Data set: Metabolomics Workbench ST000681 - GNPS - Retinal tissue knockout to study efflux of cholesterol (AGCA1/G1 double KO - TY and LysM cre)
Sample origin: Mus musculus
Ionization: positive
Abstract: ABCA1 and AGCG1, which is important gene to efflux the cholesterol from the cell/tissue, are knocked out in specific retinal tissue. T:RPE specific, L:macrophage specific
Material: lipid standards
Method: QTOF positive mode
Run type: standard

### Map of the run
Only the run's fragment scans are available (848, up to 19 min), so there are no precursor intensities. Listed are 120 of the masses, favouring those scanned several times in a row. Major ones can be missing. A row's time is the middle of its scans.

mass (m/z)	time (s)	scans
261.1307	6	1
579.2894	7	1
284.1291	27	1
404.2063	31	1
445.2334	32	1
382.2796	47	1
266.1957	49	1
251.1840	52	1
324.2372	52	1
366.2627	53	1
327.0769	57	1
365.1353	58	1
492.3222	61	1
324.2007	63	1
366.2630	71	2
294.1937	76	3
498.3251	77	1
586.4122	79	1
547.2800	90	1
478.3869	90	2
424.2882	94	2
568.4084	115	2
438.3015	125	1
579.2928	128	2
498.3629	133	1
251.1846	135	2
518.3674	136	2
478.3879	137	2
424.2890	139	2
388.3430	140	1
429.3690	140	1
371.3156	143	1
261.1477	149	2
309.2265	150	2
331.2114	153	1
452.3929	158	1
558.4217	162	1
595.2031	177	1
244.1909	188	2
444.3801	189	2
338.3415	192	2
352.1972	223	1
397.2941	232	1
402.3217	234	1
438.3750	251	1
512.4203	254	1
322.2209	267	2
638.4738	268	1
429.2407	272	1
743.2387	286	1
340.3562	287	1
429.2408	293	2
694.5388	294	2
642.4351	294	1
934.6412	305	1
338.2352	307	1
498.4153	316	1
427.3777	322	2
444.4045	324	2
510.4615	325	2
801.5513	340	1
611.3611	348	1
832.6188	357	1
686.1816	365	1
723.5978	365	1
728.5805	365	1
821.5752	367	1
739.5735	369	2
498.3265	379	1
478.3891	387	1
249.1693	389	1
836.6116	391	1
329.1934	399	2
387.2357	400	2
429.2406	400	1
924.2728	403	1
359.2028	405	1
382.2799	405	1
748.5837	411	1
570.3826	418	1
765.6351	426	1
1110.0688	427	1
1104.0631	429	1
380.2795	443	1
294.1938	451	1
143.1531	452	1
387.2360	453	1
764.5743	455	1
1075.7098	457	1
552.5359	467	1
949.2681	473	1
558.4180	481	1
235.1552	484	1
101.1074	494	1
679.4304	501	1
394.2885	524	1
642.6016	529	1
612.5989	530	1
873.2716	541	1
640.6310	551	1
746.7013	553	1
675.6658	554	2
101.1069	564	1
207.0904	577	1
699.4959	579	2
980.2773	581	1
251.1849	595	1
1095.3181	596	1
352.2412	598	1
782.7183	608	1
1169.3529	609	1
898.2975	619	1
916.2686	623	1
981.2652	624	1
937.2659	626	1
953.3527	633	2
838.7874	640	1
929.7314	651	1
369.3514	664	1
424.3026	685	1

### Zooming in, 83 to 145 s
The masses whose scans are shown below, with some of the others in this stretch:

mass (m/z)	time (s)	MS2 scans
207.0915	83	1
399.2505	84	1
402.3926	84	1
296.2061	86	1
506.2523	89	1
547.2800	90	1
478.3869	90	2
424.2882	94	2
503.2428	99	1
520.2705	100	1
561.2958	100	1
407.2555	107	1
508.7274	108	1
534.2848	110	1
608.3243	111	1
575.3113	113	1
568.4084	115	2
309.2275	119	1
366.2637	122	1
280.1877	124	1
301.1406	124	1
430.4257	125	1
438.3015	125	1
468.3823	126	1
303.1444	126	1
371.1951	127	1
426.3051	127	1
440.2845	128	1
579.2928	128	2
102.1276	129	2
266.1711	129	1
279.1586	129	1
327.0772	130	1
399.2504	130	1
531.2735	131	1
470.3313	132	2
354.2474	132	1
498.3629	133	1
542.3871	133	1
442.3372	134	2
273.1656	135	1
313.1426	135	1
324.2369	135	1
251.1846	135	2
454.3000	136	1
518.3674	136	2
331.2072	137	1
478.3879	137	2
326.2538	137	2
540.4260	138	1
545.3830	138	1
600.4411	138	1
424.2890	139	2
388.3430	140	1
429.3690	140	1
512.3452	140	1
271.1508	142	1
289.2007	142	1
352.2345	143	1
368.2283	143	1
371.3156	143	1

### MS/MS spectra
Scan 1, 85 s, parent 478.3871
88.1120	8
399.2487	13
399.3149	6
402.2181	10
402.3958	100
Ranked ion formulas (unconfirmed): C29H52NO4+ 0.20. By mass alone: 88.1120 C5H14N+.

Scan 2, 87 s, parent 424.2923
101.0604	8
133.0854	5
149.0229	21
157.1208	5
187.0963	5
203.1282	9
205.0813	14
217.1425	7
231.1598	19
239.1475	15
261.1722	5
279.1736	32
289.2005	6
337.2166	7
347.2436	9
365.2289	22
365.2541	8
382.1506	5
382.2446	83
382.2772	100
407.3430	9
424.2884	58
Ranked ion formulas (unconfirmed): C20H42NO8+ 0.08. Neutral losses: C3H6 to 382.2446. By mass alone: 101.0604 C5H9O2+.

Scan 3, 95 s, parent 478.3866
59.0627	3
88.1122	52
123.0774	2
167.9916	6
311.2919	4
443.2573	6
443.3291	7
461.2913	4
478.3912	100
Ranked ion formulas (unconfirmed): C29H52NO4+ 0.14. By mass alone: 88.1122 C5H14N+.

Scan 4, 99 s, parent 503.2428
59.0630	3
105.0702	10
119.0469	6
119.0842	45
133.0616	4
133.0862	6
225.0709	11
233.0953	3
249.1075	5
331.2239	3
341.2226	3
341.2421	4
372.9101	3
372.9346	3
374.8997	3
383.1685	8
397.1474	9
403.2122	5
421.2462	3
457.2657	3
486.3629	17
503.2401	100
By mass alone: 133.0862 C6H13O3+, 105.0702 C8H9+.

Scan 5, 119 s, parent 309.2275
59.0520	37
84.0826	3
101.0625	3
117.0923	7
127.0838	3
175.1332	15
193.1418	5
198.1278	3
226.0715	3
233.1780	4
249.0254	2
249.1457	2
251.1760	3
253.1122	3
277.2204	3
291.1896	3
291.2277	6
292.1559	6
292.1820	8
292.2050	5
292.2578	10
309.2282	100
Tentative composition C15H33O6+.

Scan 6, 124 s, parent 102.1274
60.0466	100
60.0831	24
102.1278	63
Tentative composition C6H16N+. Some main peaks are unassigned, so the spectrum may be mixed.

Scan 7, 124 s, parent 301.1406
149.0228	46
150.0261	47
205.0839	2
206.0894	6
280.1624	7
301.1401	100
The ion is C16H22NaO4+.

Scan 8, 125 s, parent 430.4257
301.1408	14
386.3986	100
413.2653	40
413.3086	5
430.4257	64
Tentative composition C26H56NO3+. Estimated probability 0.70.
Peaks:
430.4257 precursor
386.3986 C24H52NO2+ (C2H4O lost)

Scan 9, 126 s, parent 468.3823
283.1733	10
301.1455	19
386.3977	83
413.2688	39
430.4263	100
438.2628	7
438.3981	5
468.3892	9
Tentative composition C26H55KNO3+. This ion alone may not settle the call. Some main peaks are unassigned, so the spectrum may be mixed.

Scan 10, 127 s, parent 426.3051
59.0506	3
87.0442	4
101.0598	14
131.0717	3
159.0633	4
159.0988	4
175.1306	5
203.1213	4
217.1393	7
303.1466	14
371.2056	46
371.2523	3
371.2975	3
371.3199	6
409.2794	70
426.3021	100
Neutral losses: NH3 to 409.2794. By mass alone: 101.0598 C5H9O2+, 87.0442 C4H7O2+.

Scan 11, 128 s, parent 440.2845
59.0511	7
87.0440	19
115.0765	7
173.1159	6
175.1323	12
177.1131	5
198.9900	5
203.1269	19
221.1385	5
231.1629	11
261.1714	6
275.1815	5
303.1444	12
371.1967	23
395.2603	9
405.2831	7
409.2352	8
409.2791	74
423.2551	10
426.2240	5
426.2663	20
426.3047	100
Neutral losses: NH3 to 423.2551. By mass alone: 87.0440 C4H7O2+.

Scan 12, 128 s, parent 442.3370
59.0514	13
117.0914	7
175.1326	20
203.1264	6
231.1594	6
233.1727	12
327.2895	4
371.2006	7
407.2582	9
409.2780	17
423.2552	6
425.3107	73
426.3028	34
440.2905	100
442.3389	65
Tentative composition C21H48NO8+. This scan alone may not settle the call.

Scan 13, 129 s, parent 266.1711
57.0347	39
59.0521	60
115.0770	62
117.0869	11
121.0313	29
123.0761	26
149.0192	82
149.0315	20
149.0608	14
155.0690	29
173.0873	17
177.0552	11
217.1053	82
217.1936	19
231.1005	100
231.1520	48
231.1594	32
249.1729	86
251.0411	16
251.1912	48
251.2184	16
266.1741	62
No annotation.

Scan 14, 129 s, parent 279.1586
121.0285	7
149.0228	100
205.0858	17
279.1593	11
Tentatively Dibutyl phthalate, CCCCOC(=O)c1ccccc1C(=O)OCCCC or a related isomer (C16H22O4, [M+H]+). Estimated probability 0.52. Class: Benzene and substituted derivatives.
Structure candidates for C16H22O4 [M+H]+, most likely first:
Dibutyl phthalate, CCCCOC(=O)c1ccccc1C(=O)OCCCC 0.41
Octyl hydrogen phthalate, CCCCCCCCOC(=O)c1ccccc1C(=O)O 0.10
Butyl isobutyl phthalate, CCCCOC(=O)c1ccccc1C(=O)OCC(C)C 0.08
Diisobutyl phthalate, CC(C)COC(=O)c1ccccc1C(=O)OCC(C)C 0.07
not listed 0.34
Peaks:
279.1593 precursor
205.0858 C12H13O3+ (C4H10O lost)
149.0228 C8H5O3+
121.0285 C7H5O2+

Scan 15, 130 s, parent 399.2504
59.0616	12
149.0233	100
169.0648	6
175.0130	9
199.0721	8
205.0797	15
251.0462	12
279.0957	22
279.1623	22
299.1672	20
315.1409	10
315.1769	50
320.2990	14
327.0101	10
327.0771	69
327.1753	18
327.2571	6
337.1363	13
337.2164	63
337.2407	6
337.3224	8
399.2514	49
Tentative composition C23H36NaO4+. Some main peaks are unassigned, so the spectrum may be mixed.

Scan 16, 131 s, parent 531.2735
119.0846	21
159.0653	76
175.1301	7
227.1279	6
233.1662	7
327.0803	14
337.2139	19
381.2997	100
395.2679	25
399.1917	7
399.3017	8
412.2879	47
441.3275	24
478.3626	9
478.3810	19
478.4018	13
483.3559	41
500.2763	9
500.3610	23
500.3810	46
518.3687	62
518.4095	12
Tentative composition C33H39O6+. This ion alone may not settle the call. Some main peaks are unassigned, so the spectrum may be mixed.

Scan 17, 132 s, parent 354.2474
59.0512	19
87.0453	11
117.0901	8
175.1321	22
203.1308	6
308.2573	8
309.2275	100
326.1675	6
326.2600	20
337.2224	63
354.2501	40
Ranked ion formulas (unconfirmed): C16H36NO7+ 0.71. If right, neutral C16H32O7, [M+NH4]+. If C16H36NO7+: assigned product ions: 337.2224 C16H33O7+, 309.2275 C15H33O6+, 175.1321 C9H19O3+, 117.0901 C6H13O2+.

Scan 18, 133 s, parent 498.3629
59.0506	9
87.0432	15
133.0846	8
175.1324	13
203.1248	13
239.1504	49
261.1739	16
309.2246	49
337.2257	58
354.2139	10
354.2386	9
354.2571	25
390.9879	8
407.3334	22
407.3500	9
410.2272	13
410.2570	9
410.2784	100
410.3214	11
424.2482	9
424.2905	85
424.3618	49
Tentative composition C24H52NO9+. This spectrum alone may not be enough to confirm it.

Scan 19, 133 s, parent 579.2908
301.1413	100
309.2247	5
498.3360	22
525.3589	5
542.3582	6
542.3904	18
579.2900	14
The ion is C32H44NaO8+. This scan alone may not settle the call. Estimated probability 0.93.
Peaks:
579.2900 precursor
309.2247 C15H33O6+

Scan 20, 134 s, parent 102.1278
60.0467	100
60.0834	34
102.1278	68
Tentative composition C6H16N+. Some main peaks are unassigned, so the spectrum may be mixed.

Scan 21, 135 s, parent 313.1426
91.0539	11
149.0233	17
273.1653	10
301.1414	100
[M+H]+ of C19H20O4; probably Benzyl butyl phthalate, CCCCOC(=O)c1ccccc1C(=O)OCc1ccccc1 or a near isomer. Estimated probability 0.84.
Structure candidates for C19H20O4 [M+H]+, most likely first:
Benzyl butyl phthalate, CCCCOC(=O)c1ccccc1C(=O)OCc1ccccc1 0.43
not listed 0.57
Peaks:
149.0233 C8H5O3+
91.0539 C7H7+

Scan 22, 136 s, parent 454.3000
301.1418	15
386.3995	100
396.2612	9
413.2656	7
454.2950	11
Tentative composition C21H44NO9+. Possibly formed in the source. Some main peaks are unassigned, so the spectrum may be mixed.

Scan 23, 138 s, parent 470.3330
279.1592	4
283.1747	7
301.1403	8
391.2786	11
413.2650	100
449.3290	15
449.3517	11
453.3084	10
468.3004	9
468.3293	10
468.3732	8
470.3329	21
No annotation.

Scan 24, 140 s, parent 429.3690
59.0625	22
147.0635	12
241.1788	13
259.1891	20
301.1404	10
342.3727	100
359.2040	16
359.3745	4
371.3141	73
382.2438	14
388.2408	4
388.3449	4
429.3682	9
Ranked ion formulas (unconfirmed): C24H49N2O4+ 0.42.

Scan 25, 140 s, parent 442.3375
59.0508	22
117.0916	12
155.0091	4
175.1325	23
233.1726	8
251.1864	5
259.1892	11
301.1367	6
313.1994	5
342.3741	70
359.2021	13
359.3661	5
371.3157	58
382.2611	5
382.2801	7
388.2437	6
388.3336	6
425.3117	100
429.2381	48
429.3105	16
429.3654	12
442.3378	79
Tentative composition C21H48NO8+. This scan alone may not settle the call. Some main peaks are unassigned, so the spectrum may be mixed.

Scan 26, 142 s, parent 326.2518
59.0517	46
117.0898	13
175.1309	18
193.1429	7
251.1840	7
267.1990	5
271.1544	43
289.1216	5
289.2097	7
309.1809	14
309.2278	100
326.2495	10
Tentative composition C15H36NO6+. This scan alone may not settle the call.

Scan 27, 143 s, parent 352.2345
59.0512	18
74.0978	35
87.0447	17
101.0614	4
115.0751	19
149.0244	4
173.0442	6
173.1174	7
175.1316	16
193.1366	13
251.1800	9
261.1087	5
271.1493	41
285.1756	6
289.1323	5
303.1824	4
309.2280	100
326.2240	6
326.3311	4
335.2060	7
Neutral losses: HNCO to 309.2280. By mass alone: 173.1174 C9H17O3+, 87.0447 C4H7O2+.

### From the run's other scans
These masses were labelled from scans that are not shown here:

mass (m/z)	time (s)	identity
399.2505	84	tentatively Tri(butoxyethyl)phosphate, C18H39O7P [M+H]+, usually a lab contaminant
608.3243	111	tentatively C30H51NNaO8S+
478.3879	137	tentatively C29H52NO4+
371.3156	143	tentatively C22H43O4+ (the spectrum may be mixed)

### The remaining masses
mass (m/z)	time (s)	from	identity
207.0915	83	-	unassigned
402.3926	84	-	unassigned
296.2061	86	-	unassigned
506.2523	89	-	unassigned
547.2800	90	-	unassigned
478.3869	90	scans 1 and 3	unassigned
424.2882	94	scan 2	unassigned
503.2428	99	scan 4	unassigned
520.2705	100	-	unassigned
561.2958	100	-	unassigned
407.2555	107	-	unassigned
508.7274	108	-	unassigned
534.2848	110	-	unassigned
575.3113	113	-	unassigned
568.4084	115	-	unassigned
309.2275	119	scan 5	tentatively C15H33O6+
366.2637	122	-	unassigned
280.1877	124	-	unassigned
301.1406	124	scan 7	probably C16H22NaO4+
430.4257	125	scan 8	tentatively C26H56NO3+
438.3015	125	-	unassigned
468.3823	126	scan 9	tentatively C26H55KNO3+ (the spectrum may be mixed)
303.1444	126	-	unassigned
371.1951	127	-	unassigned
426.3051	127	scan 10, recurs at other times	unassigned (perhaps background, or a peak's tail)
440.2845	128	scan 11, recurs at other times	unassigned (perhaps background, or a peak's tail)
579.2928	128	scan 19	probably C32H44NaO8+
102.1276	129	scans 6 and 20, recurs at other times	tentatively C6H16N+ (the spectrum may be mixed) (perhaps background, or a peak's tail)
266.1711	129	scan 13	unassigned
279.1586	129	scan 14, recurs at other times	tentatively Dibutyl phthalate or an isomer, C16H22O4 [M+H]+, usually a lab contaminant (perhaps background, or a peak's tail)
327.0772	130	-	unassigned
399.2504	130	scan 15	tentatively C23H36NaO4+ (the spectrum may be mixed)
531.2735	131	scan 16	tentatively C33H39O6+ (the spectrum may be mixed)
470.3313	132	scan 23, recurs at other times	unassigned (perhaps background, or a peak's tail)
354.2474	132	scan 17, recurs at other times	unassigned (perhaps background, or a peak's tail)
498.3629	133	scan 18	tentatively C24H52NO9+
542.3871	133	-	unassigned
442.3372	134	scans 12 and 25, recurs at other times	tentatively C21H48NO8+ (perhaps background, or a peak's tail)
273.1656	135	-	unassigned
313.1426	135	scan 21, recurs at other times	likely Benzyl butyl phthalate or an isomer, C19H20O4 [M+H]+, usually a lab contaminant (perhaps background, or a peak's tail)
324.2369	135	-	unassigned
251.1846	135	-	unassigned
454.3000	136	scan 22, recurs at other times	tentatively C21H44NO9+ (the spectrum may be mixed) (perhaps background, or a peak's tail)
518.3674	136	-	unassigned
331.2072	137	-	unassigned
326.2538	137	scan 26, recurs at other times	tentatively C15H36NO6+ (perhaps background, or a peak's tail)
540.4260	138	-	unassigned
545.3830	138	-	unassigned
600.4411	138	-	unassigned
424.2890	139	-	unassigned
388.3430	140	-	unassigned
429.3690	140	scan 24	unassigned
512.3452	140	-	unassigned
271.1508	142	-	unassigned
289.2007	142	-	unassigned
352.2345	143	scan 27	unassigned
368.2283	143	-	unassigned